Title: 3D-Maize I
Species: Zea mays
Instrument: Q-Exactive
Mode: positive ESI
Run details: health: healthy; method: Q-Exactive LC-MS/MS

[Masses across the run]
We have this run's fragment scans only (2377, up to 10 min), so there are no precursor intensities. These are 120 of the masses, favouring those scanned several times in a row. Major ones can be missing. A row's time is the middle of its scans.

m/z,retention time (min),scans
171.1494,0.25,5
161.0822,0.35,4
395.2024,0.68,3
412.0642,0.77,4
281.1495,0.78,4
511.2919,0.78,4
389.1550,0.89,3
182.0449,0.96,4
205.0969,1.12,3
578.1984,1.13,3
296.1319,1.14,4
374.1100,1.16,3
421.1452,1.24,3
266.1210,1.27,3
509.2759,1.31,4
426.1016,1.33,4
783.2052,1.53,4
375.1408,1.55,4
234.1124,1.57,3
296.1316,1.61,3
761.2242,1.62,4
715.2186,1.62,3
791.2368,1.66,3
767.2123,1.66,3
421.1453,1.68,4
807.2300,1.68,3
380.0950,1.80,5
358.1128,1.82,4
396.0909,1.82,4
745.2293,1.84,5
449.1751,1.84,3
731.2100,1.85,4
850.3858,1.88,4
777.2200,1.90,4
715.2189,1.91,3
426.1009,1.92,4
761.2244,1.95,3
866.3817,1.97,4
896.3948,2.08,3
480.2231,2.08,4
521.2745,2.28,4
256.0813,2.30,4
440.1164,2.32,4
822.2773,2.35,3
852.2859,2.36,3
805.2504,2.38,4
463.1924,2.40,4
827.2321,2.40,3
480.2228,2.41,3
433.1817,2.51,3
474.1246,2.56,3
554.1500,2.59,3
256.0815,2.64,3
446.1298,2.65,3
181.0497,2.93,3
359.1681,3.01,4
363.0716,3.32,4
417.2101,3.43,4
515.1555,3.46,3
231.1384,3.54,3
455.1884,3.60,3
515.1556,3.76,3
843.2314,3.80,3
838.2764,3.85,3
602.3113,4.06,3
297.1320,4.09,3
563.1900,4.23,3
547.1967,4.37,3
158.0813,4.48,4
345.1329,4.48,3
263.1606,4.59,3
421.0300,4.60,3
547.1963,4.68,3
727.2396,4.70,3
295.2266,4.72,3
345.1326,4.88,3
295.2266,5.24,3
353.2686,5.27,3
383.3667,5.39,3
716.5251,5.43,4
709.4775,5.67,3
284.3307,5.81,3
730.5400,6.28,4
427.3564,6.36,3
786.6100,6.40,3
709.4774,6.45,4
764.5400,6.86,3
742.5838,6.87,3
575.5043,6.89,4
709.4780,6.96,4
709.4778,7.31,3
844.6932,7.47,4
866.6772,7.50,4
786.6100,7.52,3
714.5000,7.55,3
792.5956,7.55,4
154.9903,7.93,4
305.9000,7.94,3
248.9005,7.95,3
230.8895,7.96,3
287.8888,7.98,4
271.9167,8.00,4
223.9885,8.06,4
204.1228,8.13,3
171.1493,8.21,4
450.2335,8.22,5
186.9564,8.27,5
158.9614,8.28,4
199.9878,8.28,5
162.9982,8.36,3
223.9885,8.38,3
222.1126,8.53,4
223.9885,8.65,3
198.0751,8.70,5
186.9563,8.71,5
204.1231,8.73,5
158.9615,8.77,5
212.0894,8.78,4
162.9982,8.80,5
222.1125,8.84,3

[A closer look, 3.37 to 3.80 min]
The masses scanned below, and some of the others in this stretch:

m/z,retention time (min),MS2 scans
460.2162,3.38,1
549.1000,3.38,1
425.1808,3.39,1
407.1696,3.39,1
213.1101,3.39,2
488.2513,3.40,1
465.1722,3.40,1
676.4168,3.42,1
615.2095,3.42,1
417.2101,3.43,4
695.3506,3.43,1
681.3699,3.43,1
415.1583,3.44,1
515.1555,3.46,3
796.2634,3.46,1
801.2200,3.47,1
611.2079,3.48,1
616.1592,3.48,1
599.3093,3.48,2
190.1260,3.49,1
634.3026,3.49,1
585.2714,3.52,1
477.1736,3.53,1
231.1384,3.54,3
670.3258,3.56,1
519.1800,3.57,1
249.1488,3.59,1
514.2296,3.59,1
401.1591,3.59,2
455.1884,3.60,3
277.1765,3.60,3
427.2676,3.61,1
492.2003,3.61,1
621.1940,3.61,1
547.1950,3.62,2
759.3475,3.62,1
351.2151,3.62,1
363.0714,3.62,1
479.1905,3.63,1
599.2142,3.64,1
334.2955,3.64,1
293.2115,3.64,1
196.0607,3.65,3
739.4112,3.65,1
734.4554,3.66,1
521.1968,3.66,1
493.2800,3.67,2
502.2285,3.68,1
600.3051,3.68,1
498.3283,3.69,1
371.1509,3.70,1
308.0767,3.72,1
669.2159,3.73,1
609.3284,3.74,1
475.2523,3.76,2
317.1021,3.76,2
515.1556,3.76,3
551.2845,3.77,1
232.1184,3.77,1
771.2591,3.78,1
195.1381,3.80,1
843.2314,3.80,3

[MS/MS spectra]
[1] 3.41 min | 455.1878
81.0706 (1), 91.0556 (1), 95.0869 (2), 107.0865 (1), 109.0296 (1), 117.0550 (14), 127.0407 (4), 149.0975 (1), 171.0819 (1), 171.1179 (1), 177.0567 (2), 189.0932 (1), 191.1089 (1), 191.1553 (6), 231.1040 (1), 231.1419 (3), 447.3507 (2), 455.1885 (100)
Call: Ion formula C20H32NaO10+; adduct and structure open. Another ion of the same compound would help confirm this.

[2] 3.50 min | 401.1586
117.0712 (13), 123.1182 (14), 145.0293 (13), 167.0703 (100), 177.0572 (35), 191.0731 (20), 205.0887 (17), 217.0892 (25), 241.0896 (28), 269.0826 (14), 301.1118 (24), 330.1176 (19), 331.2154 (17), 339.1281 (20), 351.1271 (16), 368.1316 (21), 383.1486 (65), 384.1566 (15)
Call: Ion formula C22H25O7+; adduct and structure open.
Possible structures for C22H26O8 [M+H-H2O]+ (probability):
  syringaresinol, COc1cc(C2OCC3C(c4cc(OC)c(O)c(OC)c4)OCC23)cc(OC)c1O (0.26)
  something else (0.74)

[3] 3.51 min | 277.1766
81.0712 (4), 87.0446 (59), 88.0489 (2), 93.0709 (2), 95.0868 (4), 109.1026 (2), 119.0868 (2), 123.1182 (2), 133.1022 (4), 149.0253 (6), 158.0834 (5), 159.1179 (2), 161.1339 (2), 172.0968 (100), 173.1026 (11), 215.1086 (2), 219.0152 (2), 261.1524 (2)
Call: Ion formula probably C12H25N2O5+.

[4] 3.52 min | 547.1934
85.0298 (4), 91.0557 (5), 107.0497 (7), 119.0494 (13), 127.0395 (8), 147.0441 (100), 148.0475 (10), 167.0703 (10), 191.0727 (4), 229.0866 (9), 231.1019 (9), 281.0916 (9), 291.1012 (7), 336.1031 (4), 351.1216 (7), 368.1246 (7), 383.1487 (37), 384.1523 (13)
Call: C31H31O9+; most likely C31H30O9 as [M+H]+. No structure assigned.

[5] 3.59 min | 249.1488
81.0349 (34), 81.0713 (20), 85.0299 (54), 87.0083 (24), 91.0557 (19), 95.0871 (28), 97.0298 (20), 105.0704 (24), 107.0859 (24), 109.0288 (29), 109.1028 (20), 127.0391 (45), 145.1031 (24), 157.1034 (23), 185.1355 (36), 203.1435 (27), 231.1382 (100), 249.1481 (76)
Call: Neutral losses: H2O to 231.1382, CH2O2 to 203.1435. Ion formula C15H21O3+; adduct and structure open.

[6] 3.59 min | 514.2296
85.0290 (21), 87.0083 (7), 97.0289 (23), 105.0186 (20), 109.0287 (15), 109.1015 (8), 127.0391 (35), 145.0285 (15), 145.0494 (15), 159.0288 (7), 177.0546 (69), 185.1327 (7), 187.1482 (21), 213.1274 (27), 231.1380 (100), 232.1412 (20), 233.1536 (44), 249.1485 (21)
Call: C24H36NO11+; most likely C24H32O11 as [M+NH4]+. No structure assigned.

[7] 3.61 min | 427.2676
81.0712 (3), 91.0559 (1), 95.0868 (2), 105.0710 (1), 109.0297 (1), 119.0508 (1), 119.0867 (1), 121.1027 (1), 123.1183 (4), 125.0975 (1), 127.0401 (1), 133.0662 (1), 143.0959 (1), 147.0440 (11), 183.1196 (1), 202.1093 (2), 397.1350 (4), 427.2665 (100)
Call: A weak lead: MG 18:1;O3, C21H40O7, [M+Na]+. Another ion of the same compound would help confirm this.

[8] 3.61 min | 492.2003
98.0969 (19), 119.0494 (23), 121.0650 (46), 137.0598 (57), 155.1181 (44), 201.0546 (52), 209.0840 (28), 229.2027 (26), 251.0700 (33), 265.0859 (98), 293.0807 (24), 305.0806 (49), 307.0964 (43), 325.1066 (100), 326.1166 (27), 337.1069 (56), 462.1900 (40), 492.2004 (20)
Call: Neutral losses: CH2O to 462.1900. Small ions: 98.0969 C6H12N+.

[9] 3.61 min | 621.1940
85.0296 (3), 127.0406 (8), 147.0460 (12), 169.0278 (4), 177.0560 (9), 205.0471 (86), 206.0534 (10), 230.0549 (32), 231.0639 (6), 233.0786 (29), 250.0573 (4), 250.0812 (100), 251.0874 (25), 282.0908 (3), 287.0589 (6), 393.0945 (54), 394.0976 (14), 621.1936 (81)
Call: C31H34NaO12+; most likely C31H34O12 as [M+Na]+. No structure assigned.
Possible structures for C31H34O12 [M+Na]+ (probability):
  COc1cc(C(O)C(CO)Oc2c(OC)cc(C3Oc4c(O)cc(C=CC=O)cc4C3CO)cc2OC)cc(OC)c1O (in silico) (0.12)
  COc1cc(C(O)C(CO)Oc2c(OC)cc(C3Oc4c(OC)cc(C=CC(=O)O)cc4C3CO)cc2OC)ccc1O (in silico) (0.03)
  something else (0.85)

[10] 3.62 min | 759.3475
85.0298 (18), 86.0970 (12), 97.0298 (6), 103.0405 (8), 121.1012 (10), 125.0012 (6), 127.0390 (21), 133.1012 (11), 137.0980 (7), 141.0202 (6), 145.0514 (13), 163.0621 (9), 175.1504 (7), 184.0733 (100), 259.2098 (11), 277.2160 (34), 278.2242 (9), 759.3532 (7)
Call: Small ions: 133.1012 C10H13+, 121.1012 C9H13+, 86.0970 C5H12N+.

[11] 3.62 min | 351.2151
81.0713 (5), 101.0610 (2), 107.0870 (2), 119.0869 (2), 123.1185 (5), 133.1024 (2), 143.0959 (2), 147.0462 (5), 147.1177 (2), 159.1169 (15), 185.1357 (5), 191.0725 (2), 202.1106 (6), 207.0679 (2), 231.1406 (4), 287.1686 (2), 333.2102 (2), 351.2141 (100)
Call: Small ions: 159.1169 C12H15+, 147.1177 C11H15+, 133.1024 C10H13+.

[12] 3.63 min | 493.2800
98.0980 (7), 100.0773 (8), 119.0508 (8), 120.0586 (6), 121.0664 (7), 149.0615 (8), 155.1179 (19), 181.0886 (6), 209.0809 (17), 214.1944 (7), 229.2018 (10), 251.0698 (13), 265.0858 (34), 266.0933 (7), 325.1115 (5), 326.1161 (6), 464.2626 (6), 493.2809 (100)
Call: Ion formula probably C27H41O8+. A better scan would help confirm this.

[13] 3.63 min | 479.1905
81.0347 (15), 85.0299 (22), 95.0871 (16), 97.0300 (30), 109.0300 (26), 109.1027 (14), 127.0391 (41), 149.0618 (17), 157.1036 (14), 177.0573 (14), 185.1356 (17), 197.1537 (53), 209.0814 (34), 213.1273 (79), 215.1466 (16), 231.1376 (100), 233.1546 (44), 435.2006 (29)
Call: Neutral losses: CO2 to 435.2006. Ion formula probably C24H31O10+. Another ion of the same compound would help confirm this.

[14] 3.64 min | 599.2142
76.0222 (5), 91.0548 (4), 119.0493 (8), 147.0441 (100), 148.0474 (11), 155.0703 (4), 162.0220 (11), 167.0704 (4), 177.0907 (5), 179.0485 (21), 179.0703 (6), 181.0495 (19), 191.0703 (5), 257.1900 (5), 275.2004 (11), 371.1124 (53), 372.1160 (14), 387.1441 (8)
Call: Comes out with scan 9, and together they fit one molecule, C31H34O12, as [M+Na]+ there and [M+H]+ here. So this ion is probably C31H35O12+.

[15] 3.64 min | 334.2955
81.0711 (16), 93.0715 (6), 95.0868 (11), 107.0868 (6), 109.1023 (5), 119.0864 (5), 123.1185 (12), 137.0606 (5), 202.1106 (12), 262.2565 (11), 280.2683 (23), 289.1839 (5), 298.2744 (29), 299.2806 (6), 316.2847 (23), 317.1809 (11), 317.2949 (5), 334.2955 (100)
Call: Neutral losses: H2O to 316.2847, 2 H2O to 298.2744. Ion formula probably C18H40NO4+.

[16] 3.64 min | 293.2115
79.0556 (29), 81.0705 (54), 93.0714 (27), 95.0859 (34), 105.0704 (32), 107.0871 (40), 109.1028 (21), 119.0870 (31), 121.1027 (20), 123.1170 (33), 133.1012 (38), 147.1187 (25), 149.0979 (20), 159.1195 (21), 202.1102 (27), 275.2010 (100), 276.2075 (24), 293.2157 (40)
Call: Neutral losses: H2O to 275.2010. Ion formula C18H29O3+; adduct and structure open. A better scan would help confirm this.

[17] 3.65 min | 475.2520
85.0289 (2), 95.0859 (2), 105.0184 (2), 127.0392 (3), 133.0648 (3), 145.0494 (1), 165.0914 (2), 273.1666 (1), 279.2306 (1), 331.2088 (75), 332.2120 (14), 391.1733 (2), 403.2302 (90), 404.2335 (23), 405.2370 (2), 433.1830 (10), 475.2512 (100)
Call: Ion formula probably C21H40NaO10+.
Possible structures for C21H40O10 [M+Na]+ (probability):
  CCCCCC(=O)OCCOCCOCCOCCOCCOCCOCCC(=O)O (0.10)
  C=CC(=O)OCCOCCOCCOCCOCCOCCOCCOCCOCC (0.04)
  something else (0.86)

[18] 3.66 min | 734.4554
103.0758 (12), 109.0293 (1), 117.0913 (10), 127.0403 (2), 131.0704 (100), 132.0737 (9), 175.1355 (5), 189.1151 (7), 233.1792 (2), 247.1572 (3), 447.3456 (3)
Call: Ion formula probably C33H68NO16+. A better scan would help confirm this.

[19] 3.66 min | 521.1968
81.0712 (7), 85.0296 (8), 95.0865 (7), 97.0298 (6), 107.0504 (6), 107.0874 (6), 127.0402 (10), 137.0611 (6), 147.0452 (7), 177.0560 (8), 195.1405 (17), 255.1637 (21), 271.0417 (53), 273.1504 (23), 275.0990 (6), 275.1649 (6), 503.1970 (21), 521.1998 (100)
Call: Ion formula probably C24H34NaO11+. A better scan would help confirm this.

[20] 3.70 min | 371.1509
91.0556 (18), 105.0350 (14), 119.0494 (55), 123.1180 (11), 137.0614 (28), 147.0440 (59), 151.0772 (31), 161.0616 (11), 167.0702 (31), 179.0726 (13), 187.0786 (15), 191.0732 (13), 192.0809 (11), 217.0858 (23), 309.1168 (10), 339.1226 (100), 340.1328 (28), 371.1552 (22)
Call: Small ions: 123.1180 C9H15+.

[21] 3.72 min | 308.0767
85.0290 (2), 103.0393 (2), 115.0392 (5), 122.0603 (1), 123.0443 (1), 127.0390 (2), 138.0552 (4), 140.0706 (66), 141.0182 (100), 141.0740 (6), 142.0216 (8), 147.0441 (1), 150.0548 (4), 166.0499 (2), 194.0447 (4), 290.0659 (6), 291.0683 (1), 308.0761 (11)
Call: Formula only (level 4): C14H13NO7, [M+H]+.

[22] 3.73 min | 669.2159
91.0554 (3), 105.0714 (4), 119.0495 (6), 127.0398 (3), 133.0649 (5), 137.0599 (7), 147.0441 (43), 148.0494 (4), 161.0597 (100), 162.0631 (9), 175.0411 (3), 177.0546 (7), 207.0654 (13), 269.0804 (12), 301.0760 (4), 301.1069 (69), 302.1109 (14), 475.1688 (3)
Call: Ion formula probably C34H37O14+.

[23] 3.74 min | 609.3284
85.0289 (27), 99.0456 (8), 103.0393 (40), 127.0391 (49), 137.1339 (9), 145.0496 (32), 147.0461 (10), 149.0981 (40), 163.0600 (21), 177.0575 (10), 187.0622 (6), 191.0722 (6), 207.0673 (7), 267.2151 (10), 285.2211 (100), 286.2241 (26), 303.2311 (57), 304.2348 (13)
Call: Ion formula C32H49O11+; adduct and structure open.

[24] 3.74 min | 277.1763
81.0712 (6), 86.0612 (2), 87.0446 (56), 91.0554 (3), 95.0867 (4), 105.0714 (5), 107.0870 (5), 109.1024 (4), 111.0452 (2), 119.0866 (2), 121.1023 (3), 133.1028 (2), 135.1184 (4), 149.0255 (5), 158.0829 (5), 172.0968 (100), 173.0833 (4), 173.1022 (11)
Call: Ion formula C12H25N2O5+; adduct and structure open. A better scan would help confirm this.

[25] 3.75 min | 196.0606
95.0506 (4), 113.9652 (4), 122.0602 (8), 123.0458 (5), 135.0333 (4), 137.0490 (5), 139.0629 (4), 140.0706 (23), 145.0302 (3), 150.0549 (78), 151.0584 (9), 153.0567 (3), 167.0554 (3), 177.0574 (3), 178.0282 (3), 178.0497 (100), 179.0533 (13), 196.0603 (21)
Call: Neutral losses: H2O to 178.0497, CH2O2 to 150.0549. C9H10NO4+; most likely C9H9NO4 as [M+H]+. No structure assigned. A better scan would help confirm this.
Possible structures for C9H9NO4 [M+H]+ (probability):
  2-Hydroxy-7-methoxy-2H-1,4-benzoxazin-3(4H)-one, COc1ccc2c(c1)OC(O)C(=O)N2 (0.37)
  something else (0.63)

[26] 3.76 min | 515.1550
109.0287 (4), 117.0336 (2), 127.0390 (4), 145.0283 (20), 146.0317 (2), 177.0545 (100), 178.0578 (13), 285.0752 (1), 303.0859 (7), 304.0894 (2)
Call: C26H27O11+; most likely C26H26O11 as [M+H]+. No structure assigned.
Possible structures for C26H28O12 [M+H-H2O]+ (probability):
  COc1cc(C=CC(=O)OC2C(O)C(O)C(O)C(OC(=O)C=Cc3ccc(O)c(OC)c3)C2O)ccc1O (0.09)
  COc1cc(C=CC(=O)OC2C(O)C(O)C(OC(=O)C=Cc3ccc(O)c(OC)c3)C(O)C2O)ccc1O (0.06)
  something else (0.85)

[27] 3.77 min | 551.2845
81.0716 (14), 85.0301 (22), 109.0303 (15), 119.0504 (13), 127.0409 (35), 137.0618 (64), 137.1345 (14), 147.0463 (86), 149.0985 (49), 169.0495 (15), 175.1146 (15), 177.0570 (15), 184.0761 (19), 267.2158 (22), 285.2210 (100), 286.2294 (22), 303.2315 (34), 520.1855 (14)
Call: C29H43O10+; most likely C29H42O10 as [M+H]+. No structure assigned. Some main peaks are unassigned, so the spectrum may be mixed.

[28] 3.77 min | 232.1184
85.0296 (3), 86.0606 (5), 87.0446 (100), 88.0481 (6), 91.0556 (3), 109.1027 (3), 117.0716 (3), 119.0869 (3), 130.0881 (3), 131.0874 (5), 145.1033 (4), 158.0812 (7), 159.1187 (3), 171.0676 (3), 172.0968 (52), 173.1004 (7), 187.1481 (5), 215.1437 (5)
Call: Neutral losses: C2H4O2 to 172.0968. [M+H]+ of C10H17NO5; best candidate, uncertain: 2-[acetyl(2-acetyloxyethyl)amino]ethyl acetate, CC(=O)OCCN(CCOC(C)=O)C(C)=O. Another ion of the same compound would help confirm this.

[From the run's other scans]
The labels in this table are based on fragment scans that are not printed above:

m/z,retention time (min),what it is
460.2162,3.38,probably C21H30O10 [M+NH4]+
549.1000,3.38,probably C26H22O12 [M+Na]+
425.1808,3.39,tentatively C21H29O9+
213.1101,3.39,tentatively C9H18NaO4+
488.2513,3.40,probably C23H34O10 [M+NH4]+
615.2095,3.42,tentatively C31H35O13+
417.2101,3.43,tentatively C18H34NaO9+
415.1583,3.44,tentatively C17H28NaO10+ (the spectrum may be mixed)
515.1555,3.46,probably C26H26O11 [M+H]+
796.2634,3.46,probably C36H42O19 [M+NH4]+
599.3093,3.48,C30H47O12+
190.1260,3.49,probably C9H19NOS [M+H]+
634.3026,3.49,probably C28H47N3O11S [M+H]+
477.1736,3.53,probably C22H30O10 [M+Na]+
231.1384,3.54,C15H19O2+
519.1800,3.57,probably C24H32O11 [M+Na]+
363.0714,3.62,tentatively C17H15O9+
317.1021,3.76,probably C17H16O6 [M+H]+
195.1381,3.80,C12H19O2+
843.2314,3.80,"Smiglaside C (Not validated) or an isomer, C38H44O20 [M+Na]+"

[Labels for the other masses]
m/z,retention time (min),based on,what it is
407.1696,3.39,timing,probably [M+H-2H2O]+ of the molecule that gives 460.2162 (C21H30O10)
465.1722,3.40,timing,probably [M+Na]+ of the molecule that gives 460.2162 (C21H30O10)
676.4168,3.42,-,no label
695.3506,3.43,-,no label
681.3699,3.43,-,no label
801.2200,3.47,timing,probably [M+Na]+ of the molecule that gives 796.2634 (C36H42O19)
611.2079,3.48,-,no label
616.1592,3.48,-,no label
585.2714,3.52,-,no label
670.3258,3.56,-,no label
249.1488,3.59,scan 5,probably C15H21O3+
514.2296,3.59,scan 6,probably C24H32O11 [M+NH4]+
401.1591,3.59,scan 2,C22H25O7+
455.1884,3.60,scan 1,probably C20H32NaO10+
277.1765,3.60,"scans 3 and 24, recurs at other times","tentatively C12H25N2O5+ (perhaps background, or a peak's tail)"
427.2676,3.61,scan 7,"tentatively MG 18:1;O3, C21H40O7 [M+Na]+"
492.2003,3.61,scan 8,no label
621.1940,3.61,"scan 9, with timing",probably [M+Na]+ of the molecule that gives 599.2142 (C31H34O12)
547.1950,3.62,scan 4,probably C31H30O9 [M+H]+
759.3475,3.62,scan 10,no label
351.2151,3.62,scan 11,no label
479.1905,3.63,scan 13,tentatively C24H31O10+
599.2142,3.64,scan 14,probably C31H34O12 [M+H]+
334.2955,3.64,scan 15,tentatively C18H40NO4+
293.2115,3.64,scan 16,probably C18H29O3+
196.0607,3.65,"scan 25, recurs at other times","probably C9H9NO4 [M+H]+ (perhaps background, or a peak's tail)"
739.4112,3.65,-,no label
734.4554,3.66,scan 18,tentatively C33H68NO16+
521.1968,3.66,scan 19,tentatively C24H34NaO11+
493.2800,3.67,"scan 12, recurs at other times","tentatively C27H41O8+ (perhaps background, or a peak's tail)"
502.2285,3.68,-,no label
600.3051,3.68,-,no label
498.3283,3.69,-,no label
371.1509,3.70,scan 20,no label
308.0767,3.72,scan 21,probably C14H13NO7 [M+H]+
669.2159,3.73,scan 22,tentatively C34H37O14+
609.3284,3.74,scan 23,C32H49O11+
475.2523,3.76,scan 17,tentatively C21H40NaO10+
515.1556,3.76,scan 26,probably C26H26O11 [M+H]+
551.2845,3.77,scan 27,probably C29H42O10 [M+H]+ (the spectrum may be mixed)
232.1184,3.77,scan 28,"tentatively 2-[acetyl(2-acetyloxyethyl)amino]ethyl acetate, C10H17NO5 [M+H]+, usually a lab contaminant"
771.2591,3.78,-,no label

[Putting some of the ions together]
- At 3.38 min, 3 masses probably come from one molecule, C21H30O10: 460.2162 [M+NH4]+, 465.1722 [M+Na]+ and 407.1696 [M+H-2H2O]+.
- At 3.46 min, 2 masses probably come from one molecule, C36H42O19: 796.2634 [M+NH4]+ and 801.2200 [M+Na]+.
- At 3.64 min, 2 masses probably come from one molecule, C31H34O12: 599.2142 [M+H]+ and 621.1940 [M+Na]+.